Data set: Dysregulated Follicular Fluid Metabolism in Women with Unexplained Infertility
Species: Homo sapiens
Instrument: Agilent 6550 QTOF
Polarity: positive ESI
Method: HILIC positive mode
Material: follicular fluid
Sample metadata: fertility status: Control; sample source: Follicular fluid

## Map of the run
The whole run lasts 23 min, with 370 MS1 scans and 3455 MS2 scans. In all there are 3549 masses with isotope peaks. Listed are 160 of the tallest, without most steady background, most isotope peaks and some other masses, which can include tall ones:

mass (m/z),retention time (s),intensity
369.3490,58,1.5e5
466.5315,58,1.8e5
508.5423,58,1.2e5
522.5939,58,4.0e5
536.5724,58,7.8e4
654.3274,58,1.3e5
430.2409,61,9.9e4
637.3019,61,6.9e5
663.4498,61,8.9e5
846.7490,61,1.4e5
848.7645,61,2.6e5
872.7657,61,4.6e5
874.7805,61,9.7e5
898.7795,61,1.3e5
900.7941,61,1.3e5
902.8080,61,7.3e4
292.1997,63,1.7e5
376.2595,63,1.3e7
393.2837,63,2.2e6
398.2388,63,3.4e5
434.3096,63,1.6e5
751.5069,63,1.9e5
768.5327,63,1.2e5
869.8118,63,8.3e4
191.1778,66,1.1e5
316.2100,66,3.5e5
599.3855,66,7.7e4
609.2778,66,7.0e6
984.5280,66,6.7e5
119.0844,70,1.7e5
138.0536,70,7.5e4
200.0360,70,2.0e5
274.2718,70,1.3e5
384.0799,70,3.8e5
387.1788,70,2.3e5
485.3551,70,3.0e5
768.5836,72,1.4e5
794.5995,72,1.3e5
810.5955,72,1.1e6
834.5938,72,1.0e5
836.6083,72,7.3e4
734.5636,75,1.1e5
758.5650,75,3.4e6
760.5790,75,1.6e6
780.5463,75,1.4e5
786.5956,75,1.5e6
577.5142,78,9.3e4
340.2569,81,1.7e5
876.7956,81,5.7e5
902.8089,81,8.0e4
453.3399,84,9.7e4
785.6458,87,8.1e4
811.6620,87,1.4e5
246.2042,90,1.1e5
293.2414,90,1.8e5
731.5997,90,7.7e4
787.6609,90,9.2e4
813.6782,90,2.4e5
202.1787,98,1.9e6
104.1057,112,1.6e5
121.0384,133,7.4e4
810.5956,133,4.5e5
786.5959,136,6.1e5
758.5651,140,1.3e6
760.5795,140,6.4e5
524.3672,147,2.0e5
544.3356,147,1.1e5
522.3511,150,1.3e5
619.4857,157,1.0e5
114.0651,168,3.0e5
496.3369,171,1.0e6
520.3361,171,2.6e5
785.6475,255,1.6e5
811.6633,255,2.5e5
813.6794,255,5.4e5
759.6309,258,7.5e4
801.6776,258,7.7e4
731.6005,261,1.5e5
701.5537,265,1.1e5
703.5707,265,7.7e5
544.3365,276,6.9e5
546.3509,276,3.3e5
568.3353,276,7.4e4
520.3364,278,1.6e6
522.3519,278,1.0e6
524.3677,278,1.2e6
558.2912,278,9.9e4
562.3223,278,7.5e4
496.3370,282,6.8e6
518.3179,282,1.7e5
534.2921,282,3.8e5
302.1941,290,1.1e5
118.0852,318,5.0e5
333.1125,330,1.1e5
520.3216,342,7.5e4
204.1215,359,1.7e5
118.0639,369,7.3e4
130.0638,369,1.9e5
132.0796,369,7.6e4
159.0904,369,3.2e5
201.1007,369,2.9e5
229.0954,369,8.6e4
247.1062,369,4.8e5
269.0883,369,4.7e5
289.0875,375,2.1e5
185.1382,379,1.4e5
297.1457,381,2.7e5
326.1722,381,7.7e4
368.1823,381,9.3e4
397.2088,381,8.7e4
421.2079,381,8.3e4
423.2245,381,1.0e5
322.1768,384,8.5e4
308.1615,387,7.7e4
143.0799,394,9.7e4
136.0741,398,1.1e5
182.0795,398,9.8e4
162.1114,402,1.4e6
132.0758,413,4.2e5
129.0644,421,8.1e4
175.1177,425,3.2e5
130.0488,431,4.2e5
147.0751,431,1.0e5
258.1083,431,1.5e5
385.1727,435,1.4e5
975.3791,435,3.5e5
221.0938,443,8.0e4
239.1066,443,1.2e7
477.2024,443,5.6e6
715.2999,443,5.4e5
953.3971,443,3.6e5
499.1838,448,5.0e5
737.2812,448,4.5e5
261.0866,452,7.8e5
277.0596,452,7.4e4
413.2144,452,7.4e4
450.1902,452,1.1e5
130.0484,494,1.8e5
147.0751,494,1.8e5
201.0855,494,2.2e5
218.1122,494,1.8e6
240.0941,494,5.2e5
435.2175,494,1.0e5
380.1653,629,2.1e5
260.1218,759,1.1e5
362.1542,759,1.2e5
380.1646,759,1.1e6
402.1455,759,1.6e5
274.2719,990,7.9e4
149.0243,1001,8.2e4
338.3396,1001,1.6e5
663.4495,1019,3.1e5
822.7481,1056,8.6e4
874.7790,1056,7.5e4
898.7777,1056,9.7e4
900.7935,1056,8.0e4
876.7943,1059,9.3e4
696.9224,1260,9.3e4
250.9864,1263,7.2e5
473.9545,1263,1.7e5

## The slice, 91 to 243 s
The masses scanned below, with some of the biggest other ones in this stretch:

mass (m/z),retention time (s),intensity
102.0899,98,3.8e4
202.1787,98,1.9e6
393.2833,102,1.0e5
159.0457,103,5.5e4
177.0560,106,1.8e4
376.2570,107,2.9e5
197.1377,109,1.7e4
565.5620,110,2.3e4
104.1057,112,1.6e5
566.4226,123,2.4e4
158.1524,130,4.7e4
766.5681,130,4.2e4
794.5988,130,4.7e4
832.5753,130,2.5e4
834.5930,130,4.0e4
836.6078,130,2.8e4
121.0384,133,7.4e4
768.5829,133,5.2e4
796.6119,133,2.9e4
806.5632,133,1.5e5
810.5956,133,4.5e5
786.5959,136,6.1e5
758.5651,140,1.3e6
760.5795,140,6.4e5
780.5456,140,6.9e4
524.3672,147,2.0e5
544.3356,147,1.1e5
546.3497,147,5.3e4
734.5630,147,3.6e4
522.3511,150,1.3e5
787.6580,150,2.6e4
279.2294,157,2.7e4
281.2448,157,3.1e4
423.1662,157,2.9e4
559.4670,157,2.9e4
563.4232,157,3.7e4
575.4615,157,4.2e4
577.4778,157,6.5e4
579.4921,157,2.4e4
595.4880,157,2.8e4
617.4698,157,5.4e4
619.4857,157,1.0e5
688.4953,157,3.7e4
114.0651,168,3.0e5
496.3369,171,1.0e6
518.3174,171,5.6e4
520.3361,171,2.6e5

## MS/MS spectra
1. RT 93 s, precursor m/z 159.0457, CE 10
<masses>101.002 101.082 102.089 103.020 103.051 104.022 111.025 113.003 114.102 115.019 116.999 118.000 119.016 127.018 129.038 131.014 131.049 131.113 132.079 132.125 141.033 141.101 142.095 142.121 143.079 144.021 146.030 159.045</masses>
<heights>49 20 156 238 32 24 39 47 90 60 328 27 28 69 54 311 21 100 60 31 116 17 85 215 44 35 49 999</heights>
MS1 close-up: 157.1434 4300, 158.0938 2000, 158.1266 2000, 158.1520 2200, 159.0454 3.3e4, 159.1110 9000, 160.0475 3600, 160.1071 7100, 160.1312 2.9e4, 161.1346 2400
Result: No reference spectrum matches. No formula scored well. Precursor loses C2H4 to 131.014, CH4O to 127.018, C3H6 to 116.999, C2H6O to 113.003.

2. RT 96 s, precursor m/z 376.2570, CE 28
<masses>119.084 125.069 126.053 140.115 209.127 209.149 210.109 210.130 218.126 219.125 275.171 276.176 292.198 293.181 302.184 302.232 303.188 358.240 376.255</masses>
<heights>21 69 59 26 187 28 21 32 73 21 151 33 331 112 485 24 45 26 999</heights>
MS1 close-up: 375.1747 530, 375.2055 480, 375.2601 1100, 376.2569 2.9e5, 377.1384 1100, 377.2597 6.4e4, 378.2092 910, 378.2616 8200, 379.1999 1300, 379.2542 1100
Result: [M+H]+ of C21H33N3O3; a weak lead is CC(C)(C)C(=O)Nc1cc(NC(=O)C(C)(C)C)cc(NC(=O)C(C)(C)C)c1 or something close to it. Confidence 0.52. Class: Benzene and substituted derivatives.
Structure candidates for C21H33N3O3 [M+H]+, most likely first:
- CC(C)(C)C(=O)Nc1cc(NC(=O)C(C)(C)C)cc(NC(=O)C(C)(C)C)c1: 40%
- not listed: 60%
Peak assignments:
- 376.255 = precursor
- 302.184 = C17H24N3O2+ (C4H10O lost)
- 292.198 = C16H26N3O2+ (C5H8O lost)
- 218.126 = C12H16N3O+ (C9H18O2 lost)
- 209.127 = C11H17N2O2+ (C10H17NO lost)
- 126.053 = C6H8NO2+
- 125.069 = C6H9N2O+
- 119.084 = C9H11+

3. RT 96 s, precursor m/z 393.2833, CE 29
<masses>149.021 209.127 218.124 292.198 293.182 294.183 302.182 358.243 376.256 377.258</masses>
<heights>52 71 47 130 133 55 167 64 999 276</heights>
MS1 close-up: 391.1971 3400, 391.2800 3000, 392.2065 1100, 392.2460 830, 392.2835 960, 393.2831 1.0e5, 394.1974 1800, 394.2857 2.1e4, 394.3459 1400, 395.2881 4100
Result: [M+NH4]+ of C21H33N3O3; a weak lead is CC(C)(C)C(=O)Nc1cc(NC(=O)C(C)(C)C)cc(NC(=O)C(C)(C)C)c1 or something close to it. Confidence 0.52.
Structure candidates for C21H33N3O3 [M+NH4]+, most likely first:
- CC(C)(C)C(=O)Nc1cc(NC(=O)C(C)(C)C)cc(NC(=O)C(C)(C)C)c1: 38%
- N-[3,5-bis(2-methylbutanoylamino)phenyl]-2-methylbutanamide, CCC(C)C(=O)Nc1cc(NC(=O)C(C)CC)cc(NC(=O)C(C)CC)c1: 5%
- not listed: 57%
Peak assignments:
- 376.256 = C21H34N3O3+ (NH3 lost)
- 293.182 = C16H25N2O3+ (C5H12N2 lost)
- 292.198 = C16H26N3O2+ (C5H11NO lost)
- 209.127 = C11H17N2O2+ (C10H20N2O lost)
- 149.021 = C8H5O3+

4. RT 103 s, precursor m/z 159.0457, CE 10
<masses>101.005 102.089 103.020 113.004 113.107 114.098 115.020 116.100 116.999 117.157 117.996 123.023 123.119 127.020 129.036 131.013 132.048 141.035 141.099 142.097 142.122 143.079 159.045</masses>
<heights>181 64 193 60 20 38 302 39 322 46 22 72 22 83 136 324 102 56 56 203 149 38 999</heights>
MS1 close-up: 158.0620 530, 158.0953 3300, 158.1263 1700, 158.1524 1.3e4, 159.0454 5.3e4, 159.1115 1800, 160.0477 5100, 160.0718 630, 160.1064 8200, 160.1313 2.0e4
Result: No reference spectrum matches. No formula scored well. Precursor loses C2H4 to 131.013, CH2O to 129.036, CH4O to 127.020, C3H6 to 116.999.

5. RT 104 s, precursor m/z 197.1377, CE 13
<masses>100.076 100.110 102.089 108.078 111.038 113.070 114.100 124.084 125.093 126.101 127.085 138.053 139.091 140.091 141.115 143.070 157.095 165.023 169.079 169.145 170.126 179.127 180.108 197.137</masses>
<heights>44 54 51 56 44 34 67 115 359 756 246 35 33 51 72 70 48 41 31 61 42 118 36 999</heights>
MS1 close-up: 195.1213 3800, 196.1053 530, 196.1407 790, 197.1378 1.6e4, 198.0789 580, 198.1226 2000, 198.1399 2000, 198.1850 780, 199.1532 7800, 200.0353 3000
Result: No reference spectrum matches. Candidate ion formulas, none certain: C9H17N4O+ 0.82. Top candidate: [M+H]+ of C9H16N4O. If C9H17N4O+: fragments: 179.127 C9H15N4+, 170.126 C8H16N3O+, 127.085 C6H11N2O+, 126.101 C6H12N3+, 113.070 C5H9N2O+, 100.110 C6H14N+. Precursor loses H2O to 179.127.

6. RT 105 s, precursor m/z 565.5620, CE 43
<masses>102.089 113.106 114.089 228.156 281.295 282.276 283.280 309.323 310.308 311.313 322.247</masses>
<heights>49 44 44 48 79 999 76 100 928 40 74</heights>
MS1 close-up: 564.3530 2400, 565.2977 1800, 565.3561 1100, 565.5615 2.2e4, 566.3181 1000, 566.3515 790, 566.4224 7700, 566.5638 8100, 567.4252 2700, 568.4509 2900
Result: [M+H]+ of C36H72N2O2; a weak lead is N-[2-(hexadecanoylamino)ethyl]octadecanamide, CCCCCCCCCCCCCCCCCC(=O)NCCNC(=O)CCCCCCCCCCCCCCC or something close to it. A better scan would help confirm this. Confidence 0.61.
Peak assignments:
- 310.308 = C20H40NO+
- 309.323 = C20H41N2+
- 282.276 = C18H36NO+
- 113.106 = C6H13N2+

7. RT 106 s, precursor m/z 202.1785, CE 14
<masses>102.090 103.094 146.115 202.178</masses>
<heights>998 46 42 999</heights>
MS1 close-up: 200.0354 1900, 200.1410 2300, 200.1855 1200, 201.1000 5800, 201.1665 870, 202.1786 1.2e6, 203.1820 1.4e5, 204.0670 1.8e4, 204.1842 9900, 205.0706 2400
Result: Likely 4-Hydroxy-1-(2-hydroxyethyl)-2,2,6,6-tetramethylpiperidine, CC1(C)CC(O)CC(C)(C)N1CCO (C11H23NO2, [M+H]+). Confidence 0.71.
Structure candidates for C11H23NO2 [M+H]+, most likely first:
- 4-Hydroxy-1-(2-hydroxyethyl)-2,2,6,6-tetramethylpiperidine, CC1(C)CC(O)CC(C)(C)N1CCO: 71%
- 1-(2-hydroxyethyl)-2,2,5,6-tetramethylpiperidin-4-ol, CC1C(O)CC(C)(C)N(CCO)C1C: 3%
- not listed: 26%
Peak assignments:
- 202.178 = precursor
- 146.115 = C7H16NO2+ (C4H8 lost)
- 102.090 = C5H12NO+ (C6H12O lost)

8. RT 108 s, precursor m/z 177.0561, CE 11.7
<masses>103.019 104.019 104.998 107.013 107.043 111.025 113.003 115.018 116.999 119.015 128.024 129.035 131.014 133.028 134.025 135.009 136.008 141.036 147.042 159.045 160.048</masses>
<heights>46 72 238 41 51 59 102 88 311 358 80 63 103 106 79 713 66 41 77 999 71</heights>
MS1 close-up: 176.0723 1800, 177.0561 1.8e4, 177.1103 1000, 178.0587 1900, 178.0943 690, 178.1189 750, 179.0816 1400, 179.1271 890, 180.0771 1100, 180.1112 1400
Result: Probably not a sample metabolite as such: aluminium adduct ion, AlC5H12NO4+. Confidence 0.73.

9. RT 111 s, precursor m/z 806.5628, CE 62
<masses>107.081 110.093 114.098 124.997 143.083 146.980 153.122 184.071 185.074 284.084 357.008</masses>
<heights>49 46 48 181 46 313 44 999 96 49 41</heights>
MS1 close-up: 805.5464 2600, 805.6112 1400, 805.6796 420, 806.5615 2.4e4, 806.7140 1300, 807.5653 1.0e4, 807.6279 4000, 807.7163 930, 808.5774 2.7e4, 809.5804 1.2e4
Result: Composition C44H82NNaO8P+; not identified further. This ion alone may not settle the call. Confidence 0.95.
Peak assignments:
- 284.084 = C7H20NNaO7P+
- 146.980 = C2H5NaO4P+
- 110.093 = C5H13NNa+

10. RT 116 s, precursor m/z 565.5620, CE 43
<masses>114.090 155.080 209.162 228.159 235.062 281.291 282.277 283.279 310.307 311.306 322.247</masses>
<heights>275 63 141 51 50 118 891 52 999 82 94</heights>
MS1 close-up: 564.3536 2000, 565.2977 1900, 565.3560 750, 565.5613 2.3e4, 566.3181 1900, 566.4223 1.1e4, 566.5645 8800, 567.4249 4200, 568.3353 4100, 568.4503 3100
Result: Likely formula C36H72N2O2 ([M+H]+, ion C36H73N2O2+). Confidence 0.97.
Structure candidates for C36H72N2O2 [M+H]+, most likely first:
- N-[2-(hexadecanoylamino)ethyl]octadecanamide, CCCCCCCCCCCCCCCCCC(=O)NCCNC(=O)CCCCCCCCCCCCCCC: 15%
- not listed: 85%
Peak assignments:
- 310.307 = C20H40NO+
- 282.277 = C18H36NO+
- 281.291 = C18H37N2+
- 209.162 = C12H21N2O+
- 114.090 = C6H12NO+

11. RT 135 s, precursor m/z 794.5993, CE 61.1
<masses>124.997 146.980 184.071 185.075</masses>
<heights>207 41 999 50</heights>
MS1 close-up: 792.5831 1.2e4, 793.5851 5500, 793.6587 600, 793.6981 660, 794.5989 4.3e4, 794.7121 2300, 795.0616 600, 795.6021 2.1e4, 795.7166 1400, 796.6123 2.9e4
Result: A weak lead: PC 38:3, C46H86NO8P, [M+H-H2O]+. This ion alone may not settle the call. Confidence 0.56.
Peak assignments:
- 184.071 = C5H15NO4P+

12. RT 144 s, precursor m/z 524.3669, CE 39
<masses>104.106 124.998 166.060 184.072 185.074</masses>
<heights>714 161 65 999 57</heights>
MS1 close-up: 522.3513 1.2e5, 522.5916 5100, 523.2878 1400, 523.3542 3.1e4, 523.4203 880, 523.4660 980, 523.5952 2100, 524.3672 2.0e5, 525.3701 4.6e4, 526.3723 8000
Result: Lipid: LPC 18:0 (C26H54NO7P, [M+H]+).
Peak assignments:
- 184.072 = C5H15NO4P+
- 166.060 = C5H13NO3P+
- 124.998 = C2H6O4P+
- 104.106 = C5H14NO+

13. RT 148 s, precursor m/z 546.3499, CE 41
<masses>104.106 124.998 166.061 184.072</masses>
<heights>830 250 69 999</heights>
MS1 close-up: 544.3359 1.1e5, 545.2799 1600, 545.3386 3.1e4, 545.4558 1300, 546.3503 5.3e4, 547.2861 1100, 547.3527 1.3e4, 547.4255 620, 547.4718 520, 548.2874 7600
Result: Comes out with scan 12, and together they fit one molecule, C26H54NO7P, as [M+H]+ there and [M+Na]+ here. That would make the ion C26H54NNaO7P+.
Peak assignments:
- 104.106 = C5H14NO+

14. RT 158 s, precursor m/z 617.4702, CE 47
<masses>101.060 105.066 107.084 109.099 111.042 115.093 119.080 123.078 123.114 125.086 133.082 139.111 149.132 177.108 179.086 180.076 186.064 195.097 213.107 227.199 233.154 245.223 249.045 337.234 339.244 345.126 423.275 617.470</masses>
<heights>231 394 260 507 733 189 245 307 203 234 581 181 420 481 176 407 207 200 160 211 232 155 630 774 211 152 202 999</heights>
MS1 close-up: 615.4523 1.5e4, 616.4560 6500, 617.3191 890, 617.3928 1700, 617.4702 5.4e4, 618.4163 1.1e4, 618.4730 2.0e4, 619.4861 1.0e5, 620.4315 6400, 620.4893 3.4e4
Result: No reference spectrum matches. No formula scored well. By mass alone: 119.080 C4H11N2O2+, 107.084 C8H11+.

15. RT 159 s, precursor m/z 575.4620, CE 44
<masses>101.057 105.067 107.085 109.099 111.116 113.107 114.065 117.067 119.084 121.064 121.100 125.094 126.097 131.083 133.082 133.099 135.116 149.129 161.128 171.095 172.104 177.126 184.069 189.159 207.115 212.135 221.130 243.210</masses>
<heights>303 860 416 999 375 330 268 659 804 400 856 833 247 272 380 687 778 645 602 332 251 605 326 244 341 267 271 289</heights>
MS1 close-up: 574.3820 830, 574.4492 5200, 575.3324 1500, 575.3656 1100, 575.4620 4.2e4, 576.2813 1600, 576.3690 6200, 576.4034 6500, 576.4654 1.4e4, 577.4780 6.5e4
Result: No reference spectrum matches. No formula scored well. By mass alone: 135.116 C10H15+, 125.094 C8H13O+, 121.100 C9H13+, 114.065 C4H8N3O+.

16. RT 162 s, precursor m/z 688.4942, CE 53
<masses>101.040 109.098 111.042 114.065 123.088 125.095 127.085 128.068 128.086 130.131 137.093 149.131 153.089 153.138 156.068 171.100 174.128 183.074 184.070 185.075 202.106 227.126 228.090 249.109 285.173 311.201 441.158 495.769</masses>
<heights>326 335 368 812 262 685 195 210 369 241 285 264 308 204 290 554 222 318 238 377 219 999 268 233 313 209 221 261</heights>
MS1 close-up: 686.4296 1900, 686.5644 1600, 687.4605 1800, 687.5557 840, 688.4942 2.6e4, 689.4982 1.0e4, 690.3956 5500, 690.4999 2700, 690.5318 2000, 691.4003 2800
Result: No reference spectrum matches. No formula scored well. By mass alone: 171.100 C9H15O3+, 153.089 C9H13O2+, 149.131 C11H17+, 125.095 C8H13O+, 114.065 C4H8N3O+.

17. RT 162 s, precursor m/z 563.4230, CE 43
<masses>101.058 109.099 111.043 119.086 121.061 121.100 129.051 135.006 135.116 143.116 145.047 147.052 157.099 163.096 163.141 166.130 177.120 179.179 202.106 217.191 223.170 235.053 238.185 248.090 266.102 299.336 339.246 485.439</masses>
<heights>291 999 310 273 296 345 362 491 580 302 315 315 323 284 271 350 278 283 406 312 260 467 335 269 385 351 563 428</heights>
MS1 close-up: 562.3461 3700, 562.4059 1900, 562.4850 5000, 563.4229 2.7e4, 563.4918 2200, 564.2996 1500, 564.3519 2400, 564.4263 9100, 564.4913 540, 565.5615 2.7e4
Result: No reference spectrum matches. No formula scored well. By mass alone: 163.096 C8H11N4+, 143.116 C7H15N2O+, 135.116 C10H15+, 121.100 C9H13+, 111.043 C6H7O2+.

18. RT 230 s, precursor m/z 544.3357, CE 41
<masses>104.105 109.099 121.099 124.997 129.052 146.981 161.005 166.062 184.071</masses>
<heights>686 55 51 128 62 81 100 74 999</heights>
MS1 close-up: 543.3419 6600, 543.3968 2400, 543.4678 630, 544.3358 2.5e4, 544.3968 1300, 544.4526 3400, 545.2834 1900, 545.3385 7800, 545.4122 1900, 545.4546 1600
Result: A weak lead: LPC 20:4, C28H50NO7P, [M+H]+. A better scan would help confirm this. Confidence 0.57.
Peak assignments:
- 184.071 = C5H15NO4P+
- 121.099 = C9H13+
- 109.099 = C8H13+
- 104.105 = C5H14NO+

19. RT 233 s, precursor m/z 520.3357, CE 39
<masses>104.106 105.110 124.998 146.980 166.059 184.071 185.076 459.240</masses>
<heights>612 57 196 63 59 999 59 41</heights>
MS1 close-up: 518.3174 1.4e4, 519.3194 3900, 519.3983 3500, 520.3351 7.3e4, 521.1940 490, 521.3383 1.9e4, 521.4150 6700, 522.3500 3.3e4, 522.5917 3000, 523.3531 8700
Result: Likely formula C26H50NO7P ([M+H]+, ion C26H51NO7P+). A better scan would help confirm this. Confidence 0.80.
Peak assignments:
- 184.071 = C5H15NO4P+
- 124.998 = C2H6O4P+
- 104.106 = C5H14NO+

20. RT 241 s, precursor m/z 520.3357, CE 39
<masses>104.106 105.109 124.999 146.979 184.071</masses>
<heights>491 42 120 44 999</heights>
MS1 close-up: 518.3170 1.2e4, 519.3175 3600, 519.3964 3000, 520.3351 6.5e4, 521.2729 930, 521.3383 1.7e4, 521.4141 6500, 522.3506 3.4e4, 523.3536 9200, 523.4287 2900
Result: Likely formula C26H50NO7P ([M+H]+, ion C26H51NO7P+). Confidence 0.94.
Peak assignments:
- 184.071 = C5H15NO4P+
- 124.999 = C2H6O4P+
- 104.106 = C5H14NO+

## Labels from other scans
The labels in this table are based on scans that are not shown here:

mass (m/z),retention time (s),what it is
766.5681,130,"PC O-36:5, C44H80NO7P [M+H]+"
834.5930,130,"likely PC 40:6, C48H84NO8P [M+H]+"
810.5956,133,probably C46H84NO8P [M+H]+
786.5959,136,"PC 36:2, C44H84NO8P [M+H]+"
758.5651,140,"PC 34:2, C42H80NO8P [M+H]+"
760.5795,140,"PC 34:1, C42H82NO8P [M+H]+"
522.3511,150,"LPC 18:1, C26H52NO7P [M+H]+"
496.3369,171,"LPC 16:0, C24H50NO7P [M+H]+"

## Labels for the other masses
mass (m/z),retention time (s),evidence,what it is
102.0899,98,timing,"probably an in-source fragment of the molecule that gives 202.1787 (C11H23NO2), usually a lab contaminant"
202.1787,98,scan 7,"likely 4-Hydroxy-1-(2-hydroxyethyl)-2,2,6,6-tetramethylpiperidine, C11H23NO2 [M+H]+, usually a lab contaminant"
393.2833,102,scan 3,"tentatively CC(C)(C)C(=O)Nc1cc(NC(=O)C(C)(C)C)cc(NC(=O)C(C)(C)C)c1 or an isomer, C21H33N3O3 [M+NH4]+, usually a lab contaminant"
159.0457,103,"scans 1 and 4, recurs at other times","not assigned (perhaps background, or a peak's tail)"
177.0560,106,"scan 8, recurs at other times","probably an aluminium adduct ion (perhaps background, or a peak's tail)"
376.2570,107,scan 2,"tentatively CC(C)(C)C(=O)Nc1cc(NC(=O)C(C)(C)C)cc(NC(=O)C(C)(C)C)c1 or an isomer, C21H33N3O3 [M+H]+, usually a lab contaminant"
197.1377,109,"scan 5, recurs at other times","not assigned (perhaps background, or a peak's tail)"
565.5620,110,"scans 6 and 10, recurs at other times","tentatively N-[2-(hexadecanoylamino)ethyl]octadecanamide or an isomer, C36H72N2O2 [M+H]+, usually a lab contaminant (perhaps background, or a peak's tail)"
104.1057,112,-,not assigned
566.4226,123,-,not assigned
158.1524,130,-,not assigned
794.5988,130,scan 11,"tentatively PC 38:3, C46H86NO8P [M+H-H2O]+"
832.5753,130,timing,probably [M+Na]+ of the molecule that gives 810.5956 (C46H84NO8P)
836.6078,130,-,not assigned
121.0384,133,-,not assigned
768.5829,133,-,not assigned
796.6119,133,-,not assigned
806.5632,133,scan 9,probably C44H82NNaO8P+
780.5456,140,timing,probably [M+Na]+ of the molecule that gives 758.5651 (PC 34:2)
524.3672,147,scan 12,"LPC 18:0, C26H54NO7P [M+H]+"
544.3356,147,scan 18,"tentatively LPC 20:4, C28H50NO7P [M+H]+"
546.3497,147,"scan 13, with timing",probably [M+Na]+ of the molecule that gives 524.3672 (LPC 18:0)
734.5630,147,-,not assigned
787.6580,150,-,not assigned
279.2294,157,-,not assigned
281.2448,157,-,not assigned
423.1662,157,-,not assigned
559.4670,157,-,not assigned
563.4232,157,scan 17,not assigned
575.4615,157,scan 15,not assigned
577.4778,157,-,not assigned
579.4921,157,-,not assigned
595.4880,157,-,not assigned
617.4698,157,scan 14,not assigned
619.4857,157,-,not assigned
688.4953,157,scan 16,not assigned
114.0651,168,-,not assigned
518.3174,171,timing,probably [M+Na]+ of the molecule that gives 496.3369 (LPC 16:0)
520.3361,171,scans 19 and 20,probably C26H50NO7P [M+H]+

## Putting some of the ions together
- At 98 s, 2 masses probably come from one molecule, likely 4-Hydroxy-1-(2-hydroxyethyl)-2,2,6,6-tetramethylpiperidine (C11H23NO2), usually a lab contaminant: 202.1787 [M+H]+ and 102.0899 fragment.
- At 133 s, 2 masses probably come from one molecule, C46H84NO8P: 810.5956 [M+H]+ and 832.5753 [M+Na]+.
- At 140 s, 2 masses probably come from one molecule, PC 34:2 (C42H80NO8P): 758.5651 [M+H]+ and 780.5456 [M+Na]+.
- At 147 s, 2 masses probably come from one molecule, LPC 18:0 (C26H54NO7P): 524.3672 [M+H]+ and 546.3497 [M+Na]+.
- At 171 s, 2 masses probably come from one molecule, LPC 16:0 (C24H50NO7P): 496.3369 [M+H]+ and 518.3174 [M+Na]+.